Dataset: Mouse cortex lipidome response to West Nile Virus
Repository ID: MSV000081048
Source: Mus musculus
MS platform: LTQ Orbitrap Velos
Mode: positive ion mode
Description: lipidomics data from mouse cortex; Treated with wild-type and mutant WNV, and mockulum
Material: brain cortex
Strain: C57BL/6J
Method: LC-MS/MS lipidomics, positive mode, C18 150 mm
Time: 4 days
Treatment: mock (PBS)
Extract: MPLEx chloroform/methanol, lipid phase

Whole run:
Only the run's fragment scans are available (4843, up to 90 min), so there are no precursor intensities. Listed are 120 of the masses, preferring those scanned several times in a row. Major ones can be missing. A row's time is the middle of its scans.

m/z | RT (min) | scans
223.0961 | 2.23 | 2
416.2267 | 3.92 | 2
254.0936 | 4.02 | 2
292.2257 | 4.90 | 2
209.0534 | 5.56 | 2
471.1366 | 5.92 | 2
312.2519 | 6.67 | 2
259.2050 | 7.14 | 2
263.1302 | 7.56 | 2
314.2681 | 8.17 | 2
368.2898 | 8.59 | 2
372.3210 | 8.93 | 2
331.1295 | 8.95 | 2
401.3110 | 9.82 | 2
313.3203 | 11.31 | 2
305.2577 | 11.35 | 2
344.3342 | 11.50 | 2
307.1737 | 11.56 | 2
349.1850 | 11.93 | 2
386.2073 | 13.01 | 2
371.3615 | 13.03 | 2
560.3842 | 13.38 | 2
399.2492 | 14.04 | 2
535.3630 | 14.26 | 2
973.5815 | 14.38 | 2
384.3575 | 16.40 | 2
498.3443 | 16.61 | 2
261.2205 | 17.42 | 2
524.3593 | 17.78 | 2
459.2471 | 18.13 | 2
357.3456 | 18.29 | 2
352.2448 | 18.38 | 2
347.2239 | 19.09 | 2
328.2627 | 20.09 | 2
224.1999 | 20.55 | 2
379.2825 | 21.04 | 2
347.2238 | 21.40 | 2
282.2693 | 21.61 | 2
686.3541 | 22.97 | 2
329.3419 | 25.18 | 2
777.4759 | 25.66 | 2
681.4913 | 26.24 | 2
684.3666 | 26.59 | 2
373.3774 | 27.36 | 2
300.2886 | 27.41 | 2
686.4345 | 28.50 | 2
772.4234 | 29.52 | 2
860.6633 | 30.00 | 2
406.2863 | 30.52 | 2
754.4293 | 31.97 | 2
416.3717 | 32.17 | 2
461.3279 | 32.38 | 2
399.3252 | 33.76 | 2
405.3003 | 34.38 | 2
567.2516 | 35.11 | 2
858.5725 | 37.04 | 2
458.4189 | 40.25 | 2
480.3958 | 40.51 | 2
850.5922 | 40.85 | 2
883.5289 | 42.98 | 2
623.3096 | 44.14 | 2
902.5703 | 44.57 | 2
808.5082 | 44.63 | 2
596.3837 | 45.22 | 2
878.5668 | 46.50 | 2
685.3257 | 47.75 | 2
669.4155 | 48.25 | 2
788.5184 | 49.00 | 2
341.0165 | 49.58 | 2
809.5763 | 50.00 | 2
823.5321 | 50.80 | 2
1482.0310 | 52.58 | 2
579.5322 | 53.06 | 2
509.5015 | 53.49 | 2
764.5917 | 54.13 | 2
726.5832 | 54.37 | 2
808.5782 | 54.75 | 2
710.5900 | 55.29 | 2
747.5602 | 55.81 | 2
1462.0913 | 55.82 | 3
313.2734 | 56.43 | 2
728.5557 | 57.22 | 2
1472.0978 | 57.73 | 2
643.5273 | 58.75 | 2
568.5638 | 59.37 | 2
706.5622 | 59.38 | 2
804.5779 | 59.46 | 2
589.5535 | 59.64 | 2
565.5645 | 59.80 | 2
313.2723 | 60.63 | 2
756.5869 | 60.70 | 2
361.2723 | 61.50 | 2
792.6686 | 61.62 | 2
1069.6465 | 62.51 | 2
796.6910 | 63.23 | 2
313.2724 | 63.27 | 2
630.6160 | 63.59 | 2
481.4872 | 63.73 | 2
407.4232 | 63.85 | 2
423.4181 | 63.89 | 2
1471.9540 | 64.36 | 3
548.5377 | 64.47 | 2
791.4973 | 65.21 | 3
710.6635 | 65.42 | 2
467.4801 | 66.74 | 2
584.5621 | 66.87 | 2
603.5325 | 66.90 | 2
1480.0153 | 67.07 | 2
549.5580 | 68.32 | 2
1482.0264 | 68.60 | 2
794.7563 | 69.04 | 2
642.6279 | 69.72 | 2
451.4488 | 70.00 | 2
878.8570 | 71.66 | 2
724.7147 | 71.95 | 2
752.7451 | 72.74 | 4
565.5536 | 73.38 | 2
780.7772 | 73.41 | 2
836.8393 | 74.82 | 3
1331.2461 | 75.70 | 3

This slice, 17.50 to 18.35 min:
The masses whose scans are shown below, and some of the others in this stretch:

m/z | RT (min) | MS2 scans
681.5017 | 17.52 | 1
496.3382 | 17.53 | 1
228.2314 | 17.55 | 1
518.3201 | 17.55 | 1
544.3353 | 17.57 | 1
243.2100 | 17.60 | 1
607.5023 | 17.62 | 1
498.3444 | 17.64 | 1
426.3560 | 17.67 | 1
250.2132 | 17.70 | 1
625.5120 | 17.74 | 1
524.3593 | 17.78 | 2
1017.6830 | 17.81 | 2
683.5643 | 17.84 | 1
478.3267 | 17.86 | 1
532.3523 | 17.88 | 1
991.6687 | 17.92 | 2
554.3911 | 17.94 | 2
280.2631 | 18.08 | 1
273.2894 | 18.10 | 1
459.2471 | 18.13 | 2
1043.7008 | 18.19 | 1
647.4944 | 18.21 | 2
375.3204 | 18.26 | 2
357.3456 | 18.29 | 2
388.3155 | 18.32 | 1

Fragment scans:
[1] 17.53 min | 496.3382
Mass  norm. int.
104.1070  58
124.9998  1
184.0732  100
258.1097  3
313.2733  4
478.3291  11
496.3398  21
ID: Lipid: LPC 16:0 (C24H50NO7P, [M+H]+).
Peak formulas, by exact mass: 496.3398 C24H51NO7P+ precursor; 478.3291 C24H49NO6P+ (H2O lost); 184.0732 C5H15NO4P+; 104.1070 C5H14NO+

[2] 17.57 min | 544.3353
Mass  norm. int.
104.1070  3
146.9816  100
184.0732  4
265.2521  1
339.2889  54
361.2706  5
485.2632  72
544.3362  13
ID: C26H52NNaO7P+; most likely C26H52NO7P as [M+Na]+. No structure assigned.
Peak formulas, by exact mass: 544.3362 C26H52NNaO7P+ precursor; 485.2632 C23H43NaO7P+ (C3H9N lost); 361.2706 C21H38NaO3+; 339.2889 C21H39O3+; 146.9816 C2H5NaO4P+

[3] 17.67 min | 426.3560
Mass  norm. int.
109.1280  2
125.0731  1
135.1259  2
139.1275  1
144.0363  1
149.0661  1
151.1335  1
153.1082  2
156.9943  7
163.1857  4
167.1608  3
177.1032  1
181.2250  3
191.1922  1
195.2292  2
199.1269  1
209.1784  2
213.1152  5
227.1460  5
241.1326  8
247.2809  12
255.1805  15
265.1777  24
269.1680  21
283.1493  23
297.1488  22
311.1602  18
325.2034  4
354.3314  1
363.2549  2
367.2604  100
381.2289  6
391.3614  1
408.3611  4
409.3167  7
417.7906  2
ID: Ion formula probably C25H48NO4+. Much of the strong signal is not assigned to this ion.

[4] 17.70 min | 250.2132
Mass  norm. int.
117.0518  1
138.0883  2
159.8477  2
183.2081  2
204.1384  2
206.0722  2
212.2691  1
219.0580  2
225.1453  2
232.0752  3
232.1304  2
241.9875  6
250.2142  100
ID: Ion formula probably C14H29NNaO+. This ion alone may not settle the call.

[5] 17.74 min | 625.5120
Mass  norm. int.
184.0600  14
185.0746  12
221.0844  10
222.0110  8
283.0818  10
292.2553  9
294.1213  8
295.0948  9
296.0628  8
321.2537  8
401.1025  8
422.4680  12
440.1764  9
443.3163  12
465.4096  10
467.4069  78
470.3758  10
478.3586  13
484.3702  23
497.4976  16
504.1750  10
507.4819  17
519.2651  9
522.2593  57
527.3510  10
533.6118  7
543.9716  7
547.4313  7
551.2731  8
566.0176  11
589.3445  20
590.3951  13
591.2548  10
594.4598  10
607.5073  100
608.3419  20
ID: Ion formula probably C36H69N2O6+. This ion alone may not settle the call.

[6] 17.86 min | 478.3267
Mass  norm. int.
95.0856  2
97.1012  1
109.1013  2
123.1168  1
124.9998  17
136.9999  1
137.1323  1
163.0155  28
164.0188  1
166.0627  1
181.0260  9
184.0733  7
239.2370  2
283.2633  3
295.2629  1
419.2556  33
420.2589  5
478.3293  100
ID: Likely the lipid LPC O-16:2 (C24H48NO6P, [M+H]+).
Peak formulas, by exact mass: 478.3293 C24H49NO6P+ precursor; 419.2556 C21H40O6P+ (C3H9N lost); 283.2633 C18H35O2+; 239.2370 C16H31O+; 184.0733 C5H15NO4P+; 181.0260 C5H10O5P+; 163.0155 C5H8O4P+; 124.9998 C2H6O4P+; 109.1013 C8H13+; 95.0856 C7H11+

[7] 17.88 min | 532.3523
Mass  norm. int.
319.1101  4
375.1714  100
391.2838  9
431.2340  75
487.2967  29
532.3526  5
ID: Precursor loses C2H7N to 487.2967. Ranked ion formulas (unconfirmed): C31H51NO4P+, score 0.31.

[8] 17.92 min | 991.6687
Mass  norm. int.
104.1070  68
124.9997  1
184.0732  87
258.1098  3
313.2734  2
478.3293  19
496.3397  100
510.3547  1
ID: Composition C48H101N2O14P2+; not identified further.
Peak formulas, by exact mass: 184.0732 C5H15NO4P+; 104.1070 C5H14NO+

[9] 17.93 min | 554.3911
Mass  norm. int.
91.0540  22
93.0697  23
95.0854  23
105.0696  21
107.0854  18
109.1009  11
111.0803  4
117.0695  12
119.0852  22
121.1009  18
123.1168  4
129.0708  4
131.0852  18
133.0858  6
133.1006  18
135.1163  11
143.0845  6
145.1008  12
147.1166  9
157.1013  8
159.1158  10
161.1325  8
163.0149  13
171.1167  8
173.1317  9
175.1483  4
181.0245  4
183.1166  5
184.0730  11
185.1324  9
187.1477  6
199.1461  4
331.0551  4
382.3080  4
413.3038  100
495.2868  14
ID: Low-mass fragments fit 173.1317 C13H17+, 171.1167 C13H15+, 161.1325 C12H17+, 157.1013 C12H13+, 147.1166 C11H15+, 145.1008 C11H13+, 135.1163 C10H15+, 133.1006 C10H13+, 133.0858 C6H13O3+, 131.0852 C10H11+, 121.1009 C9H13+, 119.0852 C9H11+, 117.0695 C9H9+, 109.1009 C8H13+, 107.0854 C8H11+, 105.0696 C8H9+, 95.0854 C7H11+, 93.0697 C7H9+, 91.0540 C7H7+.

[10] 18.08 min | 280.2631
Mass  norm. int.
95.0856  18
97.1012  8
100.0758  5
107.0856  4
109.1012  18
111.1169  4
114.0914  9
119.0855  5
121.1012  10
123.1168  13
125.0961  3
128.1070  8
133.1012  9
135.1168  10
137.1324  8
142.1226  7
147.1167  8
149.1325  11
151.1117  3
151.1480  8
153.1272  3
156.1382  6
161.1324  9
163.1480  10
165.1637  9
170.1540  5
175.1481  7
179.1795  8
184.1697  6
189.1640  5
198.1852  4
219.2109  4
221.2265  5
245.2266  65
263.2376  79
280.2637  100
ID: C18H34NO+; most likely C18H33NO as [M+H]+. No structure assigned.
Peak formulas, by exact mass: 280.2637 C18H34NO+ precursor; 263.2376 C18H31O+ (NH3 lost); 245.2266 C18H29+ (H2O + NH3 lost); 221.2265 C16H29+ (C2H5NO lost); 219.2109 C16H27+ (C2H7NO lost); 198.1852 C12H24NO+ (C6H10 lost); 184.1697 C11H22NO+ (C7H12 lost); 179.1795 C13H23+; 170.1540 C10H20NO+; 165.1637 C12H21+; 163.1480 C12H19+; 156.1382 C9H18NO+; 153.1272 C10H17O+; 151.1480 C11H19+; 151.1117 C10H15O+; 149.1325 C11H17+; 147.1167 C11H15+; 142.1226 C8H16NO+; 137.1324 C10H17+; 135.1168 C10H15+; 133.1012 C10H13+; 128.1070 C7H14NO+; 125.0961 C8H13O+; 123.1168 C9H15+; 121.1012 C9H13+; 119.0855 C9H11+; 114.0914 C6H12NO+; 111.1169 C8H15+; 109.1012 C8H13+; 107.0856 C8H11+; 100.0758 C5H10NO+; 97.1012 C7H13+; 95.0856 C7H11+

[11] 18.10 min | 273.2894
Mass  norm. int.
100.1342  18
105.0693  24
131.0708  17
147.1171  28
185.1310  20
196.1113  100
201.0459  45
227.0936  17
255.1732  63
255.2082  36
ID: Unknown.

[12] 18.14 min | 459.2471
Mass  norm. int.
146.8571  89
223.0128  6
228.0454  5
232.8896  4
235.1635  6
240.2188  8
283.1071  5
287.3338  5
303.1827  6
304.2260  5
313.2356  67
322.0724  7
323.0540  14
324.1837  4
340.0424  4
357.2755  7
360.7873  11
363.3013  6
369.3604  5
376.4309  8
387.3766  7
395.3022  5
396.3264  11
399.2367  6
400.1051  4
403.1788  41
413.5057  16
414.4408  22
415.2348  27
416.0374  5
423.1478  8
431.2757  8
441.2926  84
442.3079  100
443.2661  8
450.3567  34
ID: Ion formula probably C21H41NaO7P+. A better scan would help confirm this.

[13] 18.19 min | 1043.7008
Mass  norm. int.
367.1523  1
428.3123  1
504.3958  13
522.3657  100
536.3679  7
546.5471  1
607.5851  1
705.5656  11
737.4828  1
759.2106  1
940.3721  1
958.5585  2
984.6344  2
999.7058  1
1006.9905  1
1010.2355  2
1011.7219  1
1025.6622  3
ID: Composition C52H105N2O14P2+; not identified further. This ion alone may not settle the call. Much of the strong signal is not assigned to this ion.

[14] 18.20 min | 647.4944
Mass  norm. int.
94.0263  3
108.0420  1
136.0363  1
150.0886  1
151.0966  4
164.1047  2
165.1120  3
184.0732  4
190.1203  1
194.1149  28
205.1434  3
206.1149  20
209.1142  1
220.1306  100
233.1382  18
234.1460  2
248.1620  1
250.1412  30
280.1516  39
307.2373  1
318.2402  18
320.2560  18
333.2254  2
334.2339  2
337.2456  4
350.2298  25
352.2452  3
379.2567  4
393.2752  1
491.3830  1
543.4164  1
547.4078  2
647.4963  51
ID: C36H68N2NaO6+; most likely C36H68N2O6 as [M+Na]+. No structure assigned.
Peak formulas, by exact mass: 647.4963 C36H68N2NaO6+ precursor; 379.2567 C19H36N2NaO4+; 350.2298 C18H33NNaO4+; 320.2560 C18H35NNaO2+; 318.2402 C18H33NNaO2+; 280.1516 C13H23NNaO4+; 250.1412 C12H21NNaO3+; 233.1382 C11H21O5+; 220.1306 C11H19NNaO2+; 206.1149 C10H17NNaO2+; 194.1149 C9H17NNaO2+

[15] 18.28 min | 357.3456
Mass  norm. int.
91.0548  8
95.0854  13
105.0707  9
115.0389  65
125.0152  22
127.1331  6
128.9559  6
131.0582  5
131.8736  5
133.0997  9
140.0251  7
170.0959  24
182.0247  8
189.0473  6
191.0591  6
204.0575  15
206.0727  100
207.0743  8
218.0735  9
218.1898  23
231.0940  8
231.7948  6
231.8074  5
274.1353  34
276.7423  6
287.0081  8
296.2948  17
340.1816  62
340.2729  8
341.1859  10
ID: Low-mass fragments fit 115.0389 C5H7O3+, 95.0854 C7H11+, 91.0548 C7H7+.

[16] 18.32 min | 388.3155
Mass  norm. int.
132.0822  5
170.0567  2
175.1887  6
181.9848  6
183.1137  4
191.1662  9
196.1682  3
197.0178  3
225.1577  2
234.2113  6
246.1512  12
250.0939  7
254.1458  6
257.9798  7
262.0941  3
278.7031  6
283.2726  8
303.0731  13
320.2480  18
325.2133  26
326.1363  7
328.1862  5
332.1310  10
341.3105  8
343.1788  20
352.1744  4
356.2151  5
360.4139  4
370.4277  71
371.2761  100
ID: Ion formula probably C20H42N3O4+. A better scan would help confirm this.

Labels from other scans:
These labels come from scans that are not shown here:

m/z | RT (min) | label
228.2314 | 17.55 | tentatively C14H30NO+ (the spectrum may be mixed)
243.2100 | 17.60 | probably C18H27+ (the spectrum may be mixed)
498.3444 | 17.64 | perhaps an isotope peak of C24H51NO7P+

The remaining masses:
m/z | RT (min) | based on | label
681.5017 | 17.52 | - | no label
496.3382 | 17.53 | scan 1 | LPC 16:0, C24H50NO7P [M+H]+
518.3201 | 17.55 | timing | probably [M+Na]+ of the molecule that gives 496.3382 (LPC 16:0)
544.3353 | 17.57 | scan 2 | probably C26H52NO7P [M+Na]+
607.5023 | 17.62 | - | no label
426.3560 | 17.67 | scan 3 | tentatively C25H48NO4+ (the spectrum may be mixed)
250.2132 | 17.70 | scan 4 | tentatively C14H29NNaO+
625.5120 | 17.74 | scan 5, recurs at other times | tentatively C36H69N2O6+ (perhaps background, or a peak's tail)
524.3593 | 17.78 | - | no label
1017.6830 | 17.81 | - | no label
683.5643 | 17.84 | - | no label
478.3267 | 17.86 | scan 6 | likely LPC O-16:2, C24H48NO6P [M+H]+
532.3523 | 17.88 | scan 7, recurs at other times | no label (perhaps background, or a peak's tail)
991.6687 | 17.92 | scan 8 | C48H101N2O14P2+
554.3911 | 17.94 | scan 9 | no label
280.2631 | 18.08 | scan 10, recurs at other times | probably C18H33NO [M+H]+ (perhaps background, or a peak's tail)
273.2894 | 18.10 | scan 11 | no label
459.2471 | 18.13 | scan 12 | tentatively C21H41NaO7P+
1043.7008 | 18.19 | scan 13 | probably C52H105N2O14P2+ (the spectrum may be mixed)
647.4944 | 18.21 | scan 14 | probably C36H68N2O6 [M+Na]+
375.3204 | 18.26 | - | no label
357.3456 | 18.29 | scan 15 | no label
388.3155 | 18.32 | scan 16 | tentatively C20H42N3O4+

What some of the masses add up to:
- At 17.53 min, 2 masses probably come from one molecule, LPC 16:0 (C24H50NO7P): 496.3382 [M+H]+ and 518.3201 [M+Na]+.